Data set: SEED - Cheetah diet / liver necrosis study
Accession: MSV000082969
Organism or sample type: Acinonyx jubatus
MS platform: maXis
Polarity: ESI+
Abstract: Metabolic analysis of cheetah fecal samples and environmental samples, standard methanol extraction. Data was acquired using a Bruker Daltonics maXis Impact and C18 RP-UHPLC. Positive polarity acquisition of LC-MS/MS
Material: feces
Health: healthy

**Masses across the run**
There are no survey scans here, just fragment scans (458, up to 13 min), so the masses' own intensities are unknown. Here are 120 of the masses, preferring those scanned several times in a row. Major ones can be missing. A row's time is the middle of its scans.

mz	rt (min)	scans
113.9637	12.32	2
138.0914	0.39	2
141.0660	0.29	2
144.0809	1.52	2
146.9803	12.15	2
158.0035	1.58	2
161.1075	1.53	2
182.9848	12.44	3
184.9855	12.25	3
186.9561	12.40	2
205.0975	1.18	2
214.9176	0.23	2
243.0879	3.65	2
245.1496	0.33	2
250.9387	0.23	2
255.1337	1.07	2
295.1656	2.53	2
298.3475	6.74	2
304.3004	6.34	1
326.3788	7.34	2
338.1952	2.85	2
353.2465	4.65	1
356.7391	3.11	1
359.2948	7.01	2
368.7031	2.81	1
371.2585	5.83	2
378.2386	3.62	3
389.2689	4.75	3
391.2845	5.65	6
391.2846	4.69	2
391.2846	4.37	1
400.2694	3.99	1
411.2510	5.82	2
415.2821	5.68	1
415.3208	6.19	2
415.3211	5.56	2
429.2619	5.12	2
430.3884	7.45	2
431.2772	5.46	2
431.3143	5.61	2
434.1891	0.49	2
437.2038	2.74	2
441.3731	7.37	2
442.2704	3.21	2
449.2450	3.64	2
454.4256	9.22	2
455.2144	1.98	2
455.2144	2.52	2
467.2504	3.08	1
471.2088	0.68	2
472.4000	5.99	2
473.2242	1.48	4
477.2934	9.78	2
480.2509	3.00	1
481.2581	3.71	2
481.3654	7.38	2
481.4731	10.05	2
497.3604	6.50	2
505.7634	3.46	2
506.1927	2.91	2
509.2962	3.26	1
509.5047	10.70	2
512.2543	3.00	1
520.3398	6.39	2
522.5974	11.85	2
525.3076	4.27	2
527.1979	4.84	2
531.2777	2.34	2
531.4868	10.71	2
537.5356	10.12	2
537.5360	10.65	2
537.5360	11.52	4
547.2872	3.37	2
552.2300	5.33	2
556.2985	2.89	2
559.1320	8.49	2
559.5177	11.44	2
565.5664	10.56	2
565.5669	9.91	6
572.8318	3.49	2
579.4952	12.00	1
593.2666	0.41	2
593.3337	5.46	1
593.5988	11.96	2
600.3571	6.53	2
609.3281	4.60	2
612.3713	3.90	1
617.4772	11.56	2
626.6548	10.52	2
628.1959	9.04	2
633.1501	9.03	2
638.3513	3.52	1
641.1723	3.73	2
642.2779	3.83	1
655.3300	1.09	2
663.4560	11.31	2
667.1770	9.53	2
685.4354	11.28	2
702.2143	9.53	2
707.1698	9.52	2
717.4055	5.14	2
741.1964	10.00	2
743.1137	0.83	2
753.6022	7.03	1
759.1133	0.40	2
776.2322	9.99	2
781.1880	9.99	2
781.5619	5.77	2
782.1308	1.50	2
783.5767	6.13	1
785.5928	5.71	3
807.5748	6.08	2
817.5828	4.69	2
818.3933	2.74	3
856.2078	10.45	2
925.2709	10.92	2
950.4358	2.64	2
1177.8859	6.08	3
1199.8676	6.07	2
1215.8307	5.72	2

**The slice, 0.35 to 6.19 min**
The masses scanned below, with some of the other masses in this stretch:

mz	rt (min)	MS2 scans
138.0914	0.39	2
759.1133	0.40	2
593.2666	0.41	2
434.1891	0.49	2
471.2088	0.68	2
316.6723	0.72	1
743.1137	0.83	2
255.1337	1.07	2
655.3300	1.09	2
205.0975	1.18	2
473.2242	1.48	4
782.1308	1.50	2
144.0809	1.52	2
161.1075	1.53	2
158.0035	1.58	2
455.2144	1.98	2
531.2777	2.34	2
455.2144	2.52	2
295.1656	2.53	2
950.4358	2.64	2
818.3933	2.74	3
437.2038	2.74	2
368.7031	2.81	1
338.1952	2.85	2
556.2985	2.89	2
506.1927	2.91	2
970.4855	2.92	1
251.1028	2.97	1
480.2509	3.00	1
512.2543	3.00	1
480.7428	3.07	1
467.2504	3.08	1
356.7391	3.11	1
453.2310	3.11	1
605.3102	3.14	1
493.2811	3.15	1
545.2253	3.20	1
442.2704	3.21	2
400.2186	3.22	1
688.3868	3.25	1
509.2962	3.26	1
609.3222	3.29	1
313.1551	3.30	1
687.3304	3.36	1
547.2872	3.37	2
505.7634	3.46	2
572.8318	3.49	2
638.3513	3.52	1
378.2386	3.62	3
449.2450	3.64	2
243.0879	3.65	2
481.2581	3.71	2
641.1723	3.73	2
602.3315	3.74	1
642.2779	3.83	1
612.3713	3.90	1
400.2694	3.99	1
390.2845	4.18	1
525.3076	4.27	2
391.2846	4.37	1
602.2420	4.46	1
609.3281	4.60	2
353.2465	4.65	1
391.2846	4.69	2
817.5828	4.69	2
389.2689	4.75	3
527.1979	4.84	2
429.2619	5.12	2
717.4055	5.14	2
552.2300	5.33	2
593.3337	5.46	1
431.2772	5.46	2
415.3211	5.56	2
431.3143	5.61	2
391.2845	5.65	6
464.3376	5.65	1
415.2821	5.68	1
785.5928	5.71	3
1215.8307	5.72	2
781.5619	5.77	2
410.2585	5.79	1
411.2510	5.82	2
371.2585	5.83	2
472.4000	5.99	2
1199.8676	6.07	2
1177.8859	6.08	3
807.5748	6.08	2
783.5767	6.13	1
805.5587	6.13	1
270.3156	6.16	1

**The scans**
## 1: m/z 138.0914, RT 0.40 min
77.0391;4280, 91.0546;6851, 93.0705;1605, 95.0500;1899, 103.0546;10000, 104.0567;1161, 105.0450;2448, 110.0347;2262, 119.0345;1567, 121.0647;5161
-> The ion is C8H12NO+. Estimated probability 1.00. Class: Benzene and substituted derivatives.

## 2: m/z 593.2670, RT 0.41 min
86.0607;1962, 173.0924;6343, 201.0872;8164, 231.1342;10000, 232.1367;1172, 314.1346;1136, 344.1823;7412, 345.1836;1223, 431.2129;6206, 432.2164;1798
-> Likely formula C24H40N4O13 ([M+H]+, ion C24H41N4O13+). Estimated probability 0.93.
Chance of each structure for C24H40N4O13 [M+H]+:
  CC(C)C(NC(=O)C1CC(O)CN1C(=O)C1CC(O)CN1C(=O)C(N)COC1OC(CO)C(O)C(O)C1O)C(=O)O (in silico) 0.14
  other 0.86

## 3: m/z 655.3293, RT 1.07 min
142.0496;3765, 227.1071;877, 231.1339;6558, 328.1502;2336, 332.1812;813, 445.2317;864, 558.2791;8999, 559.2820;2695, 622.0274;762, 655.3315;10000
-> Likely formula C29H46N6O11 ([M+H]+, ion C29H47N6O11+). Estimated probability 0.95.
Chance of each structure for C29H46N6O11 [M+H]+:
  CC(C)C(NC(=O)C1CC(O)CN1C(=O)C(NC(=O)C1CC(O)CN1C(=O)C1CC(O)CN1C(=O)C1CCCN1)C(C)O)C(=O)O (in silico) 0.16
  other 0.84

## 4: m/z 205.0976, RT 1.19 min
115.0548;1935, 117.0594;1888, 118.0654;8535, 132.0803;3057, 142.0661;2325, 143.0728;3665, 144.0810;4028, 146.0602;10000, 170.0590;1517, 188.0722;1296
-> [M+H]+ of Tryptophan (C11H12N2O2); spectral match. NC(Cc1c[nH]c2ccccc12)C(=O)O

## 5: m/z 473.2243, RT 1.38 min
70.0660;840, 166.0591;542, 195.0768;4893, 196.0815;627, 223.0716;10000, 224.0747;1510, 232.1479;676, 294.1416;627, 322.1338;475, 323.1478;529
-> Level 4: C19H30F2N8O2S | [M+H]+.

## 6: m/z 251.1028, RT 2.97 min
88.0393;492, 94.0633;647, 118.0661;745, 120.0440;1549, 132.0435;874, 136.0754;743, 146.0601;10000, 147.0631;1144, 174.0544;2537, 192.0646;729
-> Likely 2-acetamido-4-(2-aminophenyl)-4-oxobutanoic acid, CC(=O)NC(CC(=O)c1ccccc1N)C(=O)O (C12H14N2O4, [M+H]+). Estimated probability 0.84. Class: Organooxygen compounds.
Chance of each structure for C12H14N2O4 [M+H]+:
  2-acetamido-4-(2-aminophenyl)-4-oxobutanoic acid, CC(=O)NC(CC(=O)c1ccccc1N)C(=O)O 0.84
  other 0.16

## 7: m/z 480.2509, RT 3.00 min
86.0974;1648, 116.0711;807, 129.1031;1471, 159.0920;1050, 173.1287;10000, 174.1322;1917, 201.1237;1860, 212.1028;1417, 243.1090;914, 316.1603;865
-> Small ions: 173.1287 C8H17N2O2+, 159.0920 C10H11N2+, 116.0711 C5H10NO2+.

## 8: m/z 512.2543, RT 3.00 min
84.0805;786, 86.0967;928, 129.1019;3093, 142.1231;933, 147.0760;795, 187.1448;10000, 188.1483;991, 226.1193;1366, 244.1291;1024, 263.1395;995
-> Small ions: 147.0760 C5H11N2O3+, 142.1231 C8H16NO+, 129.1019 C6H13N2O+, 86.0967 C5H12N+, 84.0805 C5H10N+.

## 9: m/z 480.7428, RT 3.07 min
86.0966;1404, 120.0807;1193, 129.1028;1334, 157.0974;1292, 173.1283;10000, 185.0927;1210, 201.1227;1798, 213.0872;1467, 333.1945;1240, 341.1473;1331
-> Small ions: 173.1283 C8H17N2O2+, 157.0974 C7H13N2O2+, 129.1028 C6H13N2O+, 120.0807 C8H10N+, 86.0966 C5H12N+.

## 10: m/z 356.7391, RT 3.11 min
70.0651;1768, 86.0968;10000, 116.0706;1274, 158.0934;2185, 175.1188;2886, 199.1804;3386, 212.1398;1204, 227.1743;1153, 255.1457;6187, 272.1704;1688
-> Small ions: 116.0706 C5H10NO2+, 86.0968 C5H12N+, 70.0651 C4H8N+. Often a marker: 86.0968 (leucine or isoleucine immonium), 70.0651 (proline immonium); isomers are possible.

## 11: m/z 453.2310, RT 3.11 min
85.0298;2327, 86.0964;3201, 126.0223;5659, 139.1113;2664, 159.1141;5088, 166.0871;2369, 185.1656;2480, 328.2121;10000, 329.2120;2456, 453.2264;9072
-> Small ions: 86.0964 C5H12N+. Often a marker: 86.0964 (leucine or isoleucine immonium); isomers are possible.

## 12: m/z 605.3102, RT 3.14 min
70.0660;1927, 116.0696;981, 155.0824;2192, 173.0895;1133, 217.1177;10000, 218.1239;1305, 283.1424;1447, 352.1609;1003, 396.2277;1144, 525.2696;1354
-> No annotation.

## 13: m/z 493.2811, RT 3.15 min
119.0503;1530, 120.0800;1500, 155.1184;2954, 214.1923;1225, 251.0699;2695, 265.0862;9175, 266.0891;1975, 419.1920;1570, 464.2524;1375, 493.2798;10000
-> Likely formula C28H36N4O4 ([M+H]+, ion C28H37N4O4+). Estimated probability 0.89.
Chance of each structure for C28H36N4O4 [M+H]+:
  O=C1C2c3cc(ccc3OC2c2ccc(O)cc2)C2CC(O)=NCCCN1CCCCNCCCN2 0.27
  O=C1CC2NCCCNCCCCN(CCCN1)C(=O)C=Cc1ccc(O)c(c1)Oc1ccc2cc1 0.15
  O=C1CC2NCCCNCCCCN(CCCN1)C(=O)C1c3c(cccc32)OC1c1ccc(O)cc1 0.14
  other 0.44

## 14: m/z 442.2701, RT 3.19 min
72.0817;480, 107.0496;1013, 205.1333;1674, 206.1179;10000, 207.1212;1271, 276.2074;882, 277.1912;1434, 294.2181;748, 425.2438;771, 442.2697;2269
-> Likely formula C25H35N3O4 ([M+H]+, ion C25H36N3O4+). Estimated probability 0.86. Class: Phenols.
Chance of each structure for C25H35N3O4 [M+H]+:
  NCCCCN(CCCNC(=O)CCc1ccc(O)cc1)C(=O)CCc1ccc(O)cc1 (in silico) 0.11
  O=C(CCc1ccc(O)cc1)NCCCCNCCCNC(=O)CCc1ccc(O)cc1 (in silico) 0.05
  other 0.84

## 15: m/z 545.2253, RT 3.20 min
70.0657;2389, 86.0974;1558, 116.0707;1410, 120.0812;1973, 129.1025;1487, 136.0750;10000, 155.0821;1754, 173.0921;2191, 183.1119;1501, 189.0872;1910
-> Likely formula C26H32N4O9 ([M+H]+, ion C26H33N4O9+). A better scan would help confirm this. Estimated probability 0.78.
Chance of each structure for C26H32N4O9 [M+H]+:
  NC(CCC(=O)O)C(=O)NC(CO)C(=O)NC(Cc1ccc(O)cc1)C(=O)NC(Cc1ccccc1)C(=O)O (in silico) 0.15
  other 0.85

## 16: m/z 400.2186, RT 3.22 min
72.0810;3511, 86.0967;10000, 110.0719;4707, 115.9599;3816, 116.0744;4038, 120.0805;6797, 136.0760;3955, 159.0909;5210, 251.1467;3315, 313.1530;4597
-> Small ions: 136.0760 C8H10NO+, 120.0805 C8H10N+, 86.0967 C5H12N+, 72.0810 C4H10N+. Often a marker: 136.0760 (tyrosine immonium), 120.0805 (phenylalanine immonium), 86.0967 (leucine or isoleucine immonium); isomers are possible.

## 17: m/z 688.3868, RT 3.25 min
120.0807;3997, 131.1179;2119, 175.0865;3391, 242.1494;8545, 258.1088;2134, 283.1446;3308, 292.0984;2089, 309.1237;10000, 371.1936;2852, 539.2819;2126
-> Ion formula probably C30H54N7O11+. Estimated probability 0.53.

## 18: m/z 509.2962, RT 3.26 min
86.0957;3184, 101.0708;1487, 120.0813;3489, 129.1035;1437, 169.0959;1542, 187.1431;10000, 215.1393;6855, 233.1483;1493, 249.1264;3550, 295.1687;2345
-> Likely formula C25H40N4O7 ([M+H]+, ion C25H41N4O7+). Estimated probability 0.85.

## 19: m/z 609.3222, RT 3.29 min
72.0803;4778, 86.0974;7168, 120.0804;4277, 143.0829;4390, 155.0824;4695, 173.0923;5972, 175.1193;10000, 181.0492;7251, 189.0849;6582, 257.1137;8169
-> Likely formula C26H46N6O9 ([M+Na]+, ion C26H46N6NaO9+). This ion alone may not settle the call. Estimated probability 0.73.

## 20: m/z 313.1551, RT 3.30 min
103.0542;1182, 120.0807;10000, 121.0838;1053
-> Likely Phe-Phe, NC(Cc1ccccc1)C(=O)NC(Cc1ccccc1)C(=O)O or a close isomer (C18H20N2O3, [M+H]+). Estimated probability 0.89. Class: Carboxylic acids and derivatives.

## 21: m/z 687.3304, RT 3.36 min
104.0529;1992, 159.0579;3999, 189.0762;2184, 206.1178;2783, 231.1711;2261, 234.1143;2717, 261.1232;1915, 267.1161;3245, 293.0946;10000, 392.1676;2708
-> Unknown.

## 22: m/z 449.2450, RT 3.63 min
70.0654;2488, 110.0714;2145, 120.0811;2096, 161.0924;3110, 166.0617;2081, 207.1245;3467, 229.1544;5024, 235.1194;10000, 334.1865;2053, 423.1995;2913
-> Likely magnesium adduct ion: MgC17H37N4O8+. Estimated probability 0.81.

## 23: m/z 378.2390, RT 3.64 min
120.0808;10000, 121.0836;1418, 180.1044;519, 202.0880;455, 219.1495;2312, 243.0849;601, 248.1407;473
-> Likely formula C20H31N3O4 ([M+H]+, ion C20H32N3O4+). Estimated probability 0.98.
Chance of each structure for C20H31N3O4 [M+H]+:
  Phe-Val-Ile, CCC(C)C(NC(=O)C(NC(=O)C(N)Cc1ccccc1)C(C)C)C(=O)O 0.08
  Phe-Val-Leu, CC(C)CC(NC(=O)C(NC(=O)C(N)Cc1ccccc1)C(C)C)C(=O)O 0.05
  Phe-Ile-Val, CCC(C)C(NC(=O)C(N)Cc1ccccc1)C(=O)NC(C(=O)O)C(C)C 0.03
  other 0.84

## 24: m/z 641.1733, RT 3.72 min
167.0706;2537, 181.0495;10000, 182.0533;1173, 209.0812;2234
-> Ion formula probably C28H33O17+. Estimated probability 0.67.

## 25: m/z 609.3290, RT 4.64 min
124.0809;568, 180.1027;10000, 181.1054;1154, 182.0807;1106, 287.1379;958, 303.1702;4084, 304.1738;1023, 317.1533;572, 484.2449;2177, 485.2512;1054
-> Likely formula C33H44N4O7 ([M+H]+, ion C33H45N4O7+). Estimated probability 0.86. Class: Tetrapyrroles and derivatives.

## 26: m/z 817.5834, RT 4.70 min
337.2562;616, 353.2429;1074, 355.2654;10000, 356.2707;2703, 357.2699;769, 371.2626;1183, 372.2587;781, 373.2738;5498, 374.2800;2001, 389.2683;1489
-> The ion is C48H81O10+.

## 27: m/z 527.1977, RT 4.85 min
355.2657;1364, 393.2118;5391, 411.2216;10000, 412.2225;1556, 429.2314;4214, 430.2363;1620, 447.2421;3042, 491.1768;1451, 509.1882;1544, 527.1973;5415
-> Precursor loses H2O to 509.1882, 2 H2O to 491.1768, SO3 to 447.2421.

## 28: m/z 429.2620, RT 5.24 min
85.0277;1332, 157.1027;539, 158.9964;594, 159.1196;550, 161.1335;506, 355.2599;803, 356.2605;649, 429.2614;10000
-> Tentatively 3-Dehydrocholic acid, CC(CCC(=O)O)C1CCC2C3C(O)CC4CC(=O)CCC4(C)C3CC(O)C12C or a related isomer (C24H38O5, [M+Na]+). A better scan would help confirm this. Estimated probability 0.60.
Chance of each structure for C24H38O5 [M+Na]+:
  3-Dehydrocholic acid, CC(CCC(=O)O)C1CCC2C3C(O)CC4CC(=O)CCC4(C)C3CC(O)C12C 0.32
  CC(CCC(=O)O)C1CCC2C3CCC4CC(O)CC(=O)C4(C)C3CC(O)C12C 0.03
  CC(CCC(=O)O)C1CC(O)C2=C3CCC4CC(O)CCC4(C)C3CC(O)C21C 0.03
  other 0.62

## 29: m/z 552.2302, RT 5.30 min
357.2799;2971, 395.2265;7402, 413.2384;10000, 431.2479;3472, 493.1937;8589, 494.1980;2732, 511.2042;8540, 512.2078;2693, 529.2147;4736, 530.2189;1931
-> No confident match or formula.

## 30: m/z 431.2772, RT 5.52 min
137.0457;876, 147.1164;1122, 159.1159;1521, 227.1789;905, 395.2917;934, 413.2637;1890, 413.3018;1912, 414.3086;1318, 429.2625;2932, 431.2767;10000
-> Ion formula probably C24H40NaO5+.

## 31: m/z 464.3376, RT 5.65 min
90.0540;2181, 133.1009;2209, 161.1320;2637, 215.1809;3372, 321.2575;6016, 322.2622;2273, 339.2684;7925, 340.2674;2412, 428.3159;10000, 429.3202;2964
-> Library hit: Ala-DCA; C27H45NO5; [M+H]+; CC(NC(=O)CCC(C)C1CCC2C3CCC4CC(O)CCC4(C)C3CC(O)C12C)C(=O)O. Ambiguous: CC(CCC(=O)N(C)CC(=O)O)C1CCC2C3CCC4CC(O)CCC4(C)C3CC(O)C12C fits too.

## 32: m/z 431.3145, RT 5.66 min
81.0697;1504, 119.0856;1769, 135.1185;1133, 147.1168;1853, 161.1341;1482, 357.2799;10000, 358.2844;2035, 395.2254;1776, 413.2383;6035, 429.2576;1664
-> Ion formula probably C27H43O4+. A better scan would help confirm this.

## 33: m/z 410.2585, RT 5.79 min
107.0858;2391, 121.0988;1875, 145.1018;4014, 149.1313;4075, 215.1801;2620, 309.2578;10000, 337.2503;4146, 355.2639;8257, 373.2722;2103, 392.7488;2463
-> Small ions: 107.0858 C8H11+.

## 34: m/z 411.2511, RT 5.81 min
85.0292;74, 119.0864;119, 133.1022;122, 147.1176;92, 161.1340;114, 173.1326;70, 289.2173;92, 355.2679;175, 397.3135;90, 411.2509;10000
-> Ion formula probably C24H36NaO4+. Estimated probability 0.76.

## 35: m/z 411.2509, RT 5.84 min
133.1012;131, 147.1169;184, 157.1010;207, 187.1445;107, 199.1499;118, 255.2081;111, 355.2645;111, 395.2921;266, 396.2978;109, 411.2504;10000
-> Ion formula probably C24H36NaO4+. Estimated probability 0.76.
Chance of each structure for C24H36O4 [M+Na]+:
  C=CC1(C)CCC2C(=CCC3C(C)(COC(C)=O)CC(OC(C)=O)CC23C)C1 0.10
  C=CC1(C)C=C2CCC3C(C)(COC(C)=O)CCCC3(C)C2C(OC(C)=O)C1 (in silico) 0.03
  other 0.87

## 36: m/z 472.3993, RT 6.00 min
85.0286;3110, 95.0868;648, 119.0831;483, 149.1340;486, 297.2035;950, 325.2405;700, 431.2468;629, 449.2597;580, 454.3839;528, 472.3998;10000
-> Ion formula probably C27H54NO5+. A better scan would help confirm this.

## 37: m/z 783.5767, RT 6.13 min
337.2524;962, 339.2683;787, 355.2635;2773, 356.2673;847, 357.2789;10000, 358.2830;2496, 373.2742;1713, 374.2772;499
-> Tentatively CC(CCC(=O)O)C1CCC2C3C(O)CC4CC(OC(=O)CCC(C)C5CCC6C7C(O)CC8CC(O)CCC8(C)C7CC(O)C56C)CCC4(C)C3CCC12C or a related isomer (C48H78O8, [M+H]+). Estimated probability 0.52.
Chance of each structure for C48H78O8 [M+H]+:
  CC(CCC(=O)O)C1CCC2C3C(O)CC4CC(OC(=O)CCC(C)C5CCC6C7C(O)CC8CC(O)CCC8(C)C7CC(O)C56C)CCC4(C)C3CCC12C 0.38
  CC(CCC(=O)OC1CCC2(C)C(C1)CC(O)C1C2CC(O)C2(C)C(C(C)CCC(=O)O)CCC12)C1CCC2C3CCC4CC(O)CCC4(C)C3CC(O)C12C 0.10
  CC(CCC(=O)OC1CCC2(C)C(C1)CC(O)C1C2CC(O)C2(C)C(C(C)CCC(=O)O)CCC12)C1CCC2C3C(O)CC4CC(O)CCC4(C)C3CCC12C 0.07
  other 0.45

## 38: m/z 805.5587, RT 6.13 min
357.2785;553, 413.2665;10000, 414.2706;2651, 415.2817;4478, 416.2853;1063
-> Comes out with scan 37, and the two masses fit one molecule, C48H78O8, as [M+H]+ there and [M+Na]+ here. Tentatively CC(CCC(=O)O)C1CCC2C3C(O)CC4CC(OC(=O)CCC(C)C5CCC6C7C(O)CC8CC(O)CCC8(C)C7CC(O)C56C)CCC4(C)C3CCC12C or a related isomer (C48H78O8, [M+Na]+). This ion alone may not settle the call. Estimated probability 0.51.

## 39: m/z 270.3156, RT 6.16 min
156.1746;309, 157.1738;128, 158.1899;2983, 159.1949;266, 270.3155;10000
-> Likely Dimethyldioctylammonium, CCCCCCCC[N+](C)(C)CCCCCCCC (C18H40N, [M]+). Estimated probability 0.83. Class: Organonitrogen compounds.
Chance of each structure for C18H40N [M]+:
  Dimethyldioctylammonium, CCCCCCCC[N+](C)(C)CCCCCCCC 0.83
  other 0.17

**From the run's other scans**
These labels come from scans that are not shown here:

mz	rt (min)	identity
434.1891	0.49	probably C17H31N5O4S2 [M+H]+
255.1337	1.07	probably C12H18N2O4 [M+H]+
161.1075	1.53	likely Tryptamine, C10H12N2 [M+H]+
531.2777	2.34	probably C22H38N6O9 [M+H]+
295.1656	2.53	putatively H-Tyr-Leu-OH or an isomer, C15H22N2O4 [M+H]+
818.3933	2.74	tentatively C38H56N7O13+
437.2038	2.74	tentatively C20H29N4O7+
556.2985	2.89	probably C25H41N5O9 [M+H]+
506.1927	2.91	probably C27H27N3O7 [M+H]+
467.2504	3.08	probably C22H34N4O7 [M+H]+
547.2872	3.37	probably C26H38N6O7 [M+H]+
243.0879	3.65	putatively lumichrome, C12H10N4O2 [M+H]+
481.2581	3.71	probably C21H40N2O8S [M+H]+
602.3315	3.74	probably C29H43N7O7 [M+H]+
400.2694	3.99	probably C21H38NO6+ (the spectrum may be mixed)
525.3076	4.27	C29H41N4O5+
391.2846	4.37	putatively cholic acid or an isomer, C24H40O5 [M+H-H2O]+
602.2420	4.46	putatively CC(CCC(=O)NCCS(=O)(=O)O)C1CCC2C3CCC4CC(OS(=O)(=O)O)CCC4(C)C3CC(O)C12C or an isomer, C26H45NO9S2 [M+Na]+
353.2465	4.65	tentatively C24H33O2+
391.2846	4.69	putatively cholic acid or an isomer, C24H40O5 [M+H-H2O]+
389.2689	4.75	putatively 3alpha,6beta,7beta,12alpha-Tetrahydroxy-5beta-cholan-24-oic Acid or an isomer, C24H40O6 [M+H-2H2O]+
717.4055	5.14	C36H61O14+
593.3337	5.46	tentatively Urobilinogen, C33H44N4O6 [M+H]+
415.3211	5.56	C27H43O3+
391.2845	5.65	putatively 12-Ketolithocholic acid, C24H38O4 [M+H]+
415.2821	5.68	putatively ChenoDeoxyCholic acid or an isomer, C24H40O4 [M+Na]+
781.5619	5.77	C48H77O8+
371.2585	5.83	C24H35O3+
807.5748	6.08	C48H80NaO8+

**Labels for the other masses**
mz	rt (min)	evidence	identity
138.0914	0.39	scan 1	C8H12NO+
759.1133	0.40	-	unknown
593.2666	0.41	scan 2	probably C24H40N4O13 [M+H]+
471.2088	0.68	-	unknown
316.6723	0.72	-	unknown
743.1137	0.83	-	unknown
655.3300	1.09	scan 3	probably C29H46N6O11 [M+H]+
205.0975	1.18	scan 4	putatively Tryptophan, C11H12N2O2 [M+H]+
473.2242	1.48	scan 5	probably C19H30F2N8O2S [M+H]+
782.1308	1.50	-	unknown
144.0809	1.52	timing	probably [M+H-NH3]+ of the molecule that gives 161.1075 (likely Tryptamine)
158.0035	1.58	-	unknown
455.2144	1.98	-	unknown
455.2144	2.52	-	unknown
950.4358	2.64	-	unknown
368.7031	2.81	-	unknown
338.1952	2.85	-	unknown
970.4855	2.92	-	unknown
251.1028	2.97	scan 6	likely 2-acetamido-4-(2-aminophenyl)-4-oxobutanoic acid, C12H14N2O4 [M+H]+
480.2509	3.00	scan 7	unknown
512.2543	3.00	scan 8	unknown
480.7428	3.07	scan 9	unknown
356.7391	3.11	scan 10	unknown
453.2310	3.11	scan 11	unknown
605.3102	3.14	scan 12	unknown
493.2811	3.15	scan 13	probably C28H36N4O4 [M+H]+
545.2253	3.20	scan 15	probably C26H32N4O9 [M+H]+
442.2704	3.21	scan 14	probably C25H35N3O4 [M+H]+
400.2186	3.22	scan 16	unknown
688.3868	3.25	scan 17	tentatively C30H54N7O11+
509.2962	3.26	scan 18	probably C25H40N4O7 [M+H]+
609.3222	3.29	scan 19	probably C26H46N6O9 [M+Na]+
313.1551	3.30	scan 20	likely Phe-Phe or an isomer, C18H20N2O3 [M+H]+
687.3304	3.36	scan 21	unknown
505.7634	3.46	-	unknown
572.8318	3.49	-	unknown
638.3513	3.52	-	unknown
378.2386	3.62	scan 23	probably C20H31N3O4 [M+H]+
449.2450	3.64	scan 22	probably a magnesium adduct ion
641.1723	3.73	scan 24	tentatively C28H33O17+
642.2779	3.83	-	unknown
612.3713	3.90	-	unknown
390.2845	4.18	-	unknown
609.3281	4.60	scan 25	probably C33H44N4O7 [M+H]+
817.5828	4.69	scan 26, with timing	probably [2M+H]+ of the molecule that gives 391.2846 (putatively cholic acid or an isomer)
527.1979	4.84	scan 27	unknown
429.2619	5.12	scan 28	tentatively 3-Dehydrocholic acid or an isomer, C24H38O5 [M+Na]+
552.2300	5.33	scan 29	unknown
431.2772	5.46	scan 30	tentatively C24H40NaO5+
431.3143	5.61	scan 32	tentatively C27H43O4+
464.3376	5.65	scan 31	putatively Ala-DCA or an isomer, C27H45NO5 [M+H]+
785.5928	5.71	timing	probably [2M+H]+ of the molecule that gives 415.2821 (putatively ChenoDeoxyCholic acid or an isomer)
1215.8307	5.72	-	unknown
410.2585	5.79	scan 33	unknown
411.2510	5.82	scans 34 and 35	tentatively C24H36NaO4+
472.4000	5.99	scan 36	tentatively C27H54NO5+
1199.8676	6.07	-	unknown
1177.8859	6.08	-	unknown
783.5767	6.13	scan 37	tentatively CC(CCC(=O)O)C1CCC2C3C(O)CC4CC(OC(=O)CCC(C)C5CCC6C7C(O)CC8CC(O)CCC8(C)C7CC(O)C56C)CCC4(C)C3CCC12C or an isomer, C48H78O8 [M+H]+
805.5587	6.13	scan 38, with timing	probably [M+Na]+ of the molecule that gives 783.5767 (C48H78O8)
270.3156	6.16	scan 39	likely Dimethyldioctylammonium, C18H40N [M]+, usually a lab contaminant

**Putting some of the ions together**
- At 1.53 min, 2 masses probably come from one molecule, likely Tryptamine (C10H12N2): 161.1075 [M+H]+ and 144.0809 [M+H-NH3]+.
- At 4.69 min, 2 masses probably come from one molecule, putatively cholic acid or an isomer (C24H40O5): 391.2846 [M+H-H2O]+ and 817.5828 [2M+H]+.
- At 5.68 min, 2 masses probably come from one molecule, putatively ChenoDeoxyCholic acid or an isomer (C24H40O4): 415.2821 [M+Na]+ and 785.5928 [2M+H]+.
- At 6.13 min, 2 masses probably come from one molecule, tentatively CC(CCC(=O)O)C1CCC2C3C(O)CC4CC(OC(=O)CCC(C)C5CCC6C7C(O)CC8CC(O)CCC8(C)C7CC(O)C56C)CCC4(C)C3CCC12C or an isomer (C48H78O8): 783.5767 [M+H]+ and 805.5587 [M+Na]+.